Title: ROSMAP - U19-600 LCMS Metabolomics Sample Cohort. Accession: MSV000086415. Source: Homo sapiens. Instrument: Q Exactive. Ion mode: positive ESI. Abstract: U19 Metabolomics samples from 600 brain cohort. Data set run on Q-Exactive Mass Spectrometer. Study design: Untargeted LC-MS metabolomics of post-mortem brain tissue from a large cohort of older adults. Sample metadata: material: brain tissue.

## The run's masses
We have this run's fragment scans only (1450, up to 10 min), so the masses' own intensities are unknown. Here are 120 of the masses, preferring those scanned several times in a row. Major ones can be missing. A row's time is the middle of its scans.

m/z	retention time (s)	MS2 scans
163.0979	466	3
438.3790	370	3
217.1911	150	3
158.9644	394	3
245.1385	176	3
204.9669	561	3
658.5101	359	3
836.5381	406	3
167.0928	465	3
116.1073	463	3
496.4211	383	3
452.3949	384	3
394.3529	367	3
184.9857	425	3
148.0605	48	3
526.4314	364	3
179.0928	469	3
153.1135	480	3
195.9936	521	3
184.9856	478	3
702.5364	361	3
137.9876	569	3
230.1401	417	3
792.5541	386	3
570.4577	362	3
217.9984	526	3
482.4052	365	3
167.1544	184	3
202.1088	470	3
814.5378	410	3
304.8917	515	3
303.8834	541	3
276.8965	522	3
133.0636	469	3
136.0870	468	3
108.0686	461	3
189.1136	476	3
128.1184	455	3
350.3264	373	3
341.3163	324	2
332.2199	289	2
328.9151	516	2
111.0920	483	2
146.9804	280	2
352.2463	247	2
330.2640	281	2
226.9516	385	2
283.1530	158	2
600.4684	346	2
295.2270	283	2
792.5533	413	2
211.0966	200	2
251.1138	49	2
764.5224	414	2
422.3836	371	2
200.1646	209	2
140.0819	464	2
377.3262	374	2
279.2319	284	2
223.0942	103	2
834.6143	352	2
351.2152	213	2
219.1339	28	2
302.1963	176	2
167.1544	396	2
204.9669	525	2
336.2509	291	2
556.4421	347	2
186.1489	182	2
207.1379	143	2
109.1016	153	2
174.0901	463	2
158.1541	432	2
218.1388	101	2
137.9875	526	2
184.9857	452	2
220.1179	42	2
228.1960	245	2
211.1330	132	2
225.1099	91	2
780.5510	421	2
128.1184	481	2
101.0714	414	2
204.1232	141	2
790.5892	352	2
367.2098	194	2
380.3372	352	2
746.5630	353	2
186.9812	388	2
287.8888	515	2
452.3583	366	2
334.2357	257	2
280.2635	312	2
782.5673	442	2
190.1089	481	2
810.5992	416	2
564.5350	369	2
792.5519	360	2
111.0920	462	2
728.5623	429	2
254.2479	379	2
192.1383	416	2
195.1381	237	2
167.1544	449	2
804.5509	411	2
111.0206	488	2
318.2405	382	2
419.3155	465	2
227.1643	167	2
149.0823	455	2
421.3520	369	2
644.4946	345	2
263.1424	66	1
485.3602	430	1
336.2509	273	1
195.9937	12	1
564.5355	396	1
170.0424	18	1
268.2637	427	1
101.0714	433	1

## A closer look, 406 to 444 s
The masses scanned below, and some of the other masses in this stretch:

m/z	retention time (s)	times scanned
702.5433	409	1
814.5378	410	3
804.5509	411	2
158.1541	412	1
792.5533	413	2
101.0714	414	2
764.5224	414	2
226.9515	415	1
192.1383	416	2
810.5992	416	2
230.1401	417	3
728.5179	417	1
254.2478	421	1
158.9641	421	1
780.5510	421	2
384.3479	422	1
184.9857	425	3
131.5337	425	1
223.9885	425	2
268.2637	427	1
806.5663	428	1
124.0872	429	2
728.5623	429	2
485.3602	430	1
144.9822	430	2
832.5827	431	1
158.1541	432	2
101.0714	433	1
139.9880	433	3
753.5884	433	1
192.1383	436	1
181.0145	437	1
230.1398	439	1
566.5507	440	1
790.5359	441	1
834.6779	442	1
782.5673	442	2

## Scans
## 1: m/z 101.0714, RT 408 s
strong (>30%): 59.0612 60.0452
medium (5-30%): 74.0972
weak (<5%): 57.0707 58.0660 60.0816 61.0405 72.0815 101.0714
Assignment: Best ion formula, uncertain: C4H9N2O+.
Peak assignments:
- 101.0714: precursor
- 60.0452: C2H6NO+ loss of C2H3N
- 59.0612: C2H7N2+ loss of C2H2O

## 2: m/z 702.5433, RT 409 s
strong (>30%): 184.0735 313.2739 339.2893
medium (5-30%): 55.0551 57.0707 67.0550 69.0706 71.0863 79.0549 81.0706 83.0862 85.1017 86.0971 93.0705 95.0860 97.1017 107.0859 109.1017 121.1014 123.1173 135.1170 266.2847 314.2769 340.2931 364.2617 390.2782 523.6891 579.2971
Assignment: Composition C39H77NO7P+; not identified further. Likely class: Glycerophospholipids.
Peak assignments:
- 390.2782: C20H41NO4P+
- 364.2617: C18H39NO4P+
- 313.2739: C19H37O3+
- 266.2847: C18H36N+
- 184.0735: C5H15NO4P+
- 135.1170: C10H15+
- 123.1173: C9H15+
- 121.1014: C9H13+
- 109.1017: C8H13+
- 107.0859: C8H11+
- 97.1017: C7H13+
- 95.0860: C7H11+
- 93.0705: C7H9+
- 86.0971: C5H12N+
- 85.1017: C6H13+
- 83.0862: C6H11+
- 81.0706: C6H9+
- 79.0549: C6H7+
- 71.0863: C5H11+
- 69.0706: C5H9+
- 67.0550: C5H7+
- 57.0707: C4H9+
- 55.0551: C4H7+

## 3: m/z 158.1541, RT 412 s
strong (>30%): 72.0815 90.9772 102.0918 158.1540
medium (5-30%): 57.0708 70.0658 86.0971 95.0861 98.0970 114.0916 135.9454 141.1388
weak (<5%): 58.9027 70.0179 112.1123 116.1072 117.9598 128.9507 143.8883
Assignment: C9H20NO+; most likely C9H19NO as [M+H]+. No structure assigned.
Peak assignments:
- 158.1540: precursor
- 116.1072: C6H14NO+ loss of C3H6
- 114.0916: C6H12NO+ loss of C3H8
- 112.1123: C7H14N+ loss of C2H6O
- 102.0918: C5H12NO+ loss of C4H8
- 98.0970: C6H12N+ loss of C3H8O
- 95.0861: C7H11+
- 86.0971: C5H12N+ loss of C4H8O
- 72.0815: C4H10N+ loss of C5H10O
- 70.0658: C4H8N+ loss of C5H12O
- 57.0708: C4H9+

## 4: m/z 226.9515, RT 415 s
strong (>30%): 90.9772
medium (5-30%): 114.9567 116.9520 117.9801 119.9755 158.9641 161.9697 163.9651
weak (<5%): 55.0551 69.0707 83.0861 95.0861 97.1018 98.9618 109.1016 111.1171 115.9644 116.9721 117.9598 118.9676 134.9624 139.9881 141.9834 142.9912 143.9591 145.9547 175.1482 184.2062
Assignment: Reads as salt cluster ion.

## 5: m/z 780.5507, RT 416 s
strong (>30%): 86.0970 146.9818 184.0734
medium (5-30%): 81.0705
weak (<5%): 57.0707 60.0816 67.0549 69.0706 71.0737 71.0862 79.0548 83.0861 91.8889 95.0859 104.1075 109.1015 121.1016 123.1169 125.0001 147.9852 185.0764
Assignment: Tentatively the lipid PC 36:5 (C44H78NO8P, [M+H]+).
Peak assignments:
- 184.0734: C5H15NO4P+
- 125.0001: C2H6O4P+
- 86.0970: C5H12N+
- 81.0705: C6H9+

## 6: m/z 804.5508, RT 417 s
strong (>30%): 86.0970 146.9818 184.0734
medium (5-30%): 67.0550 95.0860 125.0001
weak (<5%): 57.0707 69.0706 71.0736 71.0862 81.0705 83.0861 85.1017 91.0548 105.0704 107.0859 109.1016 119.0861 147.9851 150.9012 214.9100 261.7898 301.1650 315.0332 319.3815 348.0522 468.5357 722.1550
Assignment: Best ion formula, uncertain: C44H80NNaO8P+. Likely class: Glycerophospholipids.
Peak assignments:
- 146.9818: C2H5NaO4P+
- 95.0860: C7H11+
- 86.0970: C5H12N+
- 81.0705: C6H9+
- 69.0706: C5H9+
- 67.0550: C5H7+
- 57.0707: C4H9+

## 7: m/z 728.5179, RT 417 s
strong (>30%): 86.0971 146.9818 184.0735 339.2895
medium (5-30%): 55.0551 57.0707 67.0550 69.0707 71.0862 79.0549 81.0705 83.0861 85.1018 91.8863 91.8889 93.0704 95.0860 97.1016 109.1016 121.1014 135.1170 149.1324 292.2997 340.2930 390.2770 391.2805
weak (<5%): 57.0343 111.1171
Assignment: Best ion formula, uncertain: C38H76NNaO8P+.
Peak assignments:
- 339.2895: C21H39O3+
- 292.2997: C20H38N+
- 149.1324: C11H17+
- 146.9818: C2H5NaO4P+
- 135.1170: C10H15+
- 121.1014: C9H13+
- 111.1171: C8H15+
- 109.1016: C8H13+
- 97.1016: C7H13+
- 95.0860: C7H11+
- 93.0704: C7H9+
- 86.0971: C5H12N+
- 85.1018: C6H13+
- 83.0861: C6H11+
- 81.0705: C6H9+
- 79.0549: C6H7+
- 71.0862: C5H11+
- 69.0707: C5H9+
- 67.0550: C5H7+
- 57.0707: C4H9+
- 57.0343: C3H5O+
- 55.0551: C4H7+

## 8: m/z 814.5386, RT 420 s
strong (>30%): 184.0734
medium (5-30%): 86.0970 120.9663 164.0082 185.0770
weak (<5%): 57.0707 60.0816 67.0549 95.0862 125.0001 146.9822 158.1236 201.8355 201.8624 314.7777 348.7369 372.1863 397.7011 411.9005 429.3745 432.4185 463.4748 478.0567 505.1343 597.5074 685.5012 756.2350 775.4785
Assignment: Best ion formula, uncertain: C45H78NNaO8P+. This ion alone may not settle the call.
Peak assignments:
- 164.0082: C2H8NNaO4P+
- 95.0862: C7H11+
- 86.0970: C5H12N+

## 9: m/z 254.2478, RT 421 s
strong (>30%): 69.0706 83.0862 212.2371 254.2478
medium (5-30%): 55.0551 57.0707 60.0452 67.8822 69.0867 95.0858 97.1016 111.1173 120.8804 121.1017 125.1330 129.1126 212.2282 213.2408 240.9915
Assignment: C16H32NO+; most likely C16H31NO as [M+H]+. No structure assigned.
Peak assignments:
- 254.2478: precursor
- 212.2371: C14H30N+ loss of C2H2O
- 125.1330: C9H17+
- 121.1017: C9H13+
- 111.1173: C8H15+
- 97.1016: C7H13+
- 95.0858: C7H11+
- 83.0862: C6H11+
- 69.0706: C5H9+
- 60.0452: C2H6NO+
- 57.0707: C4H9+
- 55.0551: C4H7+

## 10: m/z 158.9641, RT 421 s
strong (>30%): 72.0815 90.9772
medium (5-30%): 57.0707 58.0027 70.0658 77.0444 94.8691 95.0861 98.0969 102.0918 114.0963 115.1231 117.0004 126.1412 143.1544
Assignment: Reads as salt cluster ion. This scan alone may not settle the call.

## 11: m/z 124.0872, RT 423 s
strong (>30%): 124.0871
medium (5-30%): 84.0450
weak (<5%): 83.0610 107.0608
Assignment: Composition C6H10N3+; not identified further.

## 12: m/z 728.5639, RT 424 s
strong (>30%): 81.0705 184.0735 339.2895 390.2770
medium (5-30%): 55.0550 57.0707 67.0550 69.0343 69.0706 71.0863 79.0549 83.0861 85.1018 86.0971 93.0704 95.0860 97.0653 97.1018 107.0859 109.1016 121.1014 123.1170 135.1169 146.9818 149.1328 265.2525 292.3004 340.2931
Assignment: Small ions: 149.1328 C11H17+, 135.1169 C10H15+, 123.1170 C9H15+, 121.1014 C9H13+, 109.1016 C8H13+, 107.0859 C8H11+, 97.1018 C7H13+, 97.0653 C6H9O+, 95.0860 C7H11+, 93.0704 C7H9+, 86.0971 C5H12N+, 85.1018 C6H13+, 83.0861 C6H11+, 81.0705 C6H9+, 79.0549 C6H7+.

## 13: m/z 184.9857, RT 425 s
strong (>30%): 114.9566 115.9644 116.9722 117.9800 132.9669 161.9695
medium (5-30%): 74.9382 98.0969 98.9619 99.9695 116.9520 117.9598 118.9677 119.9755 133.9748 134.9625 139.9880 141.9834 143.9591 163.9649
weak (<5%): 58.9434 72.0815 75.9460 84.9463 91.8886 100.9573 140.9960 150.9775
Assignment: Reads as inorganic or metal-containing ion. This scan alone may not settle the call.

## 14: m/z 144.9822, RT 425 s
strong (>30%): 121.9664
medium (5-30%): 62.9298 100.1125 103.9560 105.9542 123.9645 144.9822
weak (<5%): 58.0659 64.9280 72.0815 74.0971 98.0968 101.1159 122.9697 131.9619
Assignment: Reads as inorganic or metal-containing ion.

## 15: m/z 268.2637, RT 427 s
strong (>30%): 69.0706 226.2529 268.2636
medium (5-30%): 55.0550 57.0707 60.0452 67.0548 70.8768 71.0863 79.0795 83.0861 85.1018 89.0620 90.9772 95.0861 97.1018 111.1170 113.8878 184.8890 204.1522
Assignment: Best ion formula, uncertain: C17H34NO+.
Peak assignments:
- 268.2636: precursor
- 226.2529: C15H32N+ loss of C2H2O
- 111.1170: C8H15+
- 97.1018: C7H13+
- 95.0861: C7H11+
- 85.1018: C6H13+
- 83.0861: C6H11+
- 71.0863: C5H11+
- 69.0706: C5H9+
- 67.0548: C5H7+
- 60.0452: C2H6NO+
- 57.0707: C4H9+
- 55.0550: C4H7+

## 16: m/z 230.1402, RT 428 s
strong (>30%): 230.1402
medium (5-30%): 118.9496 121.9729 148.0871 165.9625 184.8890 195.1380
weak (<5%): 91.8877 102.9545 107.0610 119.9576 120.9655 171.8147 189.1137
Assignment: Composition C12H16N5+; not identified further. This scan alone may not settle the call.

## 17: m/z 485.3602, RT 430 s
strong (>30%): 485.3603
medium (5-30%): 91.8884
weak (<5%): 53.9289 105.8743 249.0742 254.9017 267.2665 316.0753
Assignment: Composition C29H50NaO4+; not identified further. This ion alone may not settle the call.

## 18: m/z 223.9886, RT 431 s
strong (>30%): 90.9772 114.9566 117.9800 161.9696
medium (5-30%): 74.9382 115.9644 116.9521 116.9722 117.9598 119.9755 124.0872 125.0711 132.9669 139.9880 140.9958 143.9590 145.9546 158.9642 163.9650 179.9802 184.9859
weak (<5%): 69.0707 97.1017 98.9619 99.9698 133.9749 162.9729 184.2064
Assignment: Reads as inorganic or metal-containing ion.

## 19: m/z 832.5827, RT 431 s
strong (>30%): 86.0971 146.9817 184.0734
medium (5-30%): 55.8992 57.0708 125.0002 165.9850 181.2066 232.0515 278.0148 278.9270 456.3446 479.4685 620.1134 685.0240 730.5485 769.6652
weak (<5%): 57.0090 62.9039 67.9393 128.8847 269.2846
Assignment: Best ion formula, uncertain: C46H84NNaO8P+. Likely class: Glycerophospholipids.
Peak assignments:
- 269.2846: C18H37O+
- 146.9817: C2H5NaO4P+
- 86.0971: C5H12N+
- 57.0708: C4H9+

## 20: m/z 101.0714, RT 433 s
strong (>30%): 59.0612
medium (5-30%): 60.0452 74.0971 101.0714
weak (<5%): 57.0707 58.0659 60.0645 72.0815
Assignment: C4H9N2O+; most likely C4H8N2O as [M+H]+. No structure assigned. Likely class: Carboxylic acids and derivatives.
Peak assignments:
- 101.0714: precursor
- 60.0452: C2H6NO+ loss of C2H3N
- 59.0612: C2H7N2+ loss of C2H2O
Structure candidates for C4H8N2O [M+H]+, most likely first:
- N-(1-aminoethylidene)acetamide, CC(=O)N=C(C)N (0.20)
- N-(methyliminomethyl)acetamide, CN=CNC(C)=O (0.05)
- other (0.75)

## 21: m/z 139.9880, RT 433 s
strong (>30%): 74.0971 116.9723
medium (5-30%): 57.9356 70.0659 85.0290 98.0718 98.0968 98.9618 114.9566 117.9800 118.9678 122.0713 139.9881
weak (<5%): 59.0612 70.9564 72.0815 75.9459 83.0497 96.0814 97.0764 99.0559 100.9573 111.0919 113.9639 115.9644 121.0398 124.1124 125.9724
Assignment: Reads as inorganic or metal-containing ion.

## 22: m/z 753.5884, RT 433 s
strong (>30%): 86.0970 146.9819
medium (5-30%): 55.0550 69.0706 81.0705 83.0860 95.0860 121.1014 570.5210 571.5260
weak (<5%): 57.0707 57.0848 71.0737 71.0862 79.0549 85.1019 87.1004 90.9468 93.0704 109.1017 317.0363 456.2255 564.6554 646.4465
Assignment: Tentatively the lipid SM 36:1;O2 (C41H83N2O6P, [M+Na]+).
Peak assignments:
- 146.9819: C2H5NaO4P+
- 121.1014: C9H13+
- 95.0860: C7H11+
- 93.0704: C7H9+
- 86.0970: C5H12N+
- 85.1019: C6H13+
- 83.0860: C6H11+
- 81.0705: C6H9+
- 71.0862: C5H11+
- 69.0706: C5H9+
- 55.0550: C4H7+

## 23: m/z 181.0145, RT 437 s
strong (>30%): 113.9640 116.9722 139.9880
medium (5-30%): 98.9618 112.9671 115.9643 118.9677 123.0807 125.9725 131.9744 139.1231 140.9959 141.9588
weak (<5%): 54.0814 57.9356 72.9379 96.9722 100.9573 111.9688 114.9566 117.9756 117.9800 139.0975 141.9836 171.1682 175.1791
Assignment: Reads as inorganic or metal-containing ion.

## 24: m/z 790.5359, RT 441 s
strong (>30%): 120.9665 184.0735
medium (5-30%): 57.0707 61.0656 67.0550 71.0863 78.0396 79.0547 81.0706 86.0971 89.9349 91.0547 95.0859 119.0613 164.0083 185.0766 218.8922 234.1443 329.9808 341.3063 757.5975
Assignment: Best ion formula, uncertain: C43H78NNaO8P+. Likely class: Glycerophospholipids.
Peak assignments:
- 341.3063: C21H41O3+
- 164.0083: C2H8NNaO4P+
- 95.0859: C7H11+
- 91.0547: C7H7+
- 86.0971: C5H12N+
- 81.0706: C6H9+
- 79.0547: C6H7+
- 71.0863: C5H11+
- 67.0550: C5H7+
- 61.0656: C3H9O+
- 57.0707: C4H9+

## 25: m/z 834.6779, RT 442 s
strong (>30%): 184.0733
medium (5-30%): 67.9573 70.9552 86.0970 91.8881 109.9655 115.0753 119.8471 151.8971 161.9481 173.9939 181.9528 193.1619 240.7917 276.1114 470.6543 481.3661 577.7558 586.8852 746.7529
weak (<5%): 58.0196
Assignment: Small ions: 115.0753 C6H11O2+, 86.0970 C5H12N+.

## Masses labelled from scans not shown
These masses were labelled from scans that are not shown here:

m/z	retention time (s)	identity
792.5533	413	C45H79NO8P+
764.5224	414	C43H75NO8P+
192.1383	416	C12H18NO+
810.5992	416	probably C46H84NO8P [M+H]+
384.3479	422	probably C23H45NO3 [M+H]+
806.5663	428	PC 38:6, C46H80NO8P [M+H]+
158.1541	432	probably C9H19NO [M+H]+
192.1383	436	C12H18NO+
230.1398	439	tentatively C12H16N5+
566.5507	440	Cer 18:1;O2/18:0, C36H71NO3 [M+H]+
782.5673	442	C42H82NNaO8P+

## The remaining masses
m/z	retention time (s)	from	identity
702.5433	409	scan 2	C39H77NO7P+
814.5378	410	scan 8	tentatively C45H78NNaO8P+
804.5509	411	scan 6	tentatively C44H80NNaO8P+
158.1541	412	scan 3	probably C9H19NO [M+H]+
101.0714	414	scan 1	tentatively C4H9N2O+
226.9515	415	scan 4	probably a salt cluster ion
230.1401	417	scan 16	probably C12H16N5+
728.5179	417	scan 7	tentatively C38H76NNaO8P+
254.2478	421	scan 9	probably C16H31NO [M+H]+
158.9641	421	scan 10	probably a salt cluster ion
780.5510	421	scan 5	tentatively PC 36:5, C44H78NO8P [M+H]+
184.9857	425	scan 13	probably an inorganic or metal-containing ion
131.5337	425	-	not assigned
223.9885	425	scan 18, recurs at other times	probably an inorganic or metal-containing ion (perhaps background, or a peak's tail)
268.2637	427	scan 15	tentatively C17H34NO+
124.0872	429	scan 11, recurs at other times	probably C6H10N3+ (perhaps background, or a peak's tail)
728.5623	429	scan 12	not assigned
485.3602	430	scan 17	probably C29H50NaO4+
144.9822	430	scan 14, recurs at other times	probably an inorganic or metal-containing ion (perhaps background, or a peak's tail)
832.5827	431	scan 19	tentatively C46H84NNaO8P+
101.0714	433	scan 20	probably C4H8N2O [M+H]+
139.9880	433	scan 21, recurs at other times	probably an inorganic or metal-containing ion (perhaps background, or a peak's tail)
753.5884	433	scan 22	tentatively SM 36:1;O2, C41H83N2O6P [M+Na]+
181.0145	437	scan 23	probably an inorganic or metal-containing ion
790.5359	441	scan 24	tentatively C43H78NNaO8P+
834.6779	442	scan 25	not assigned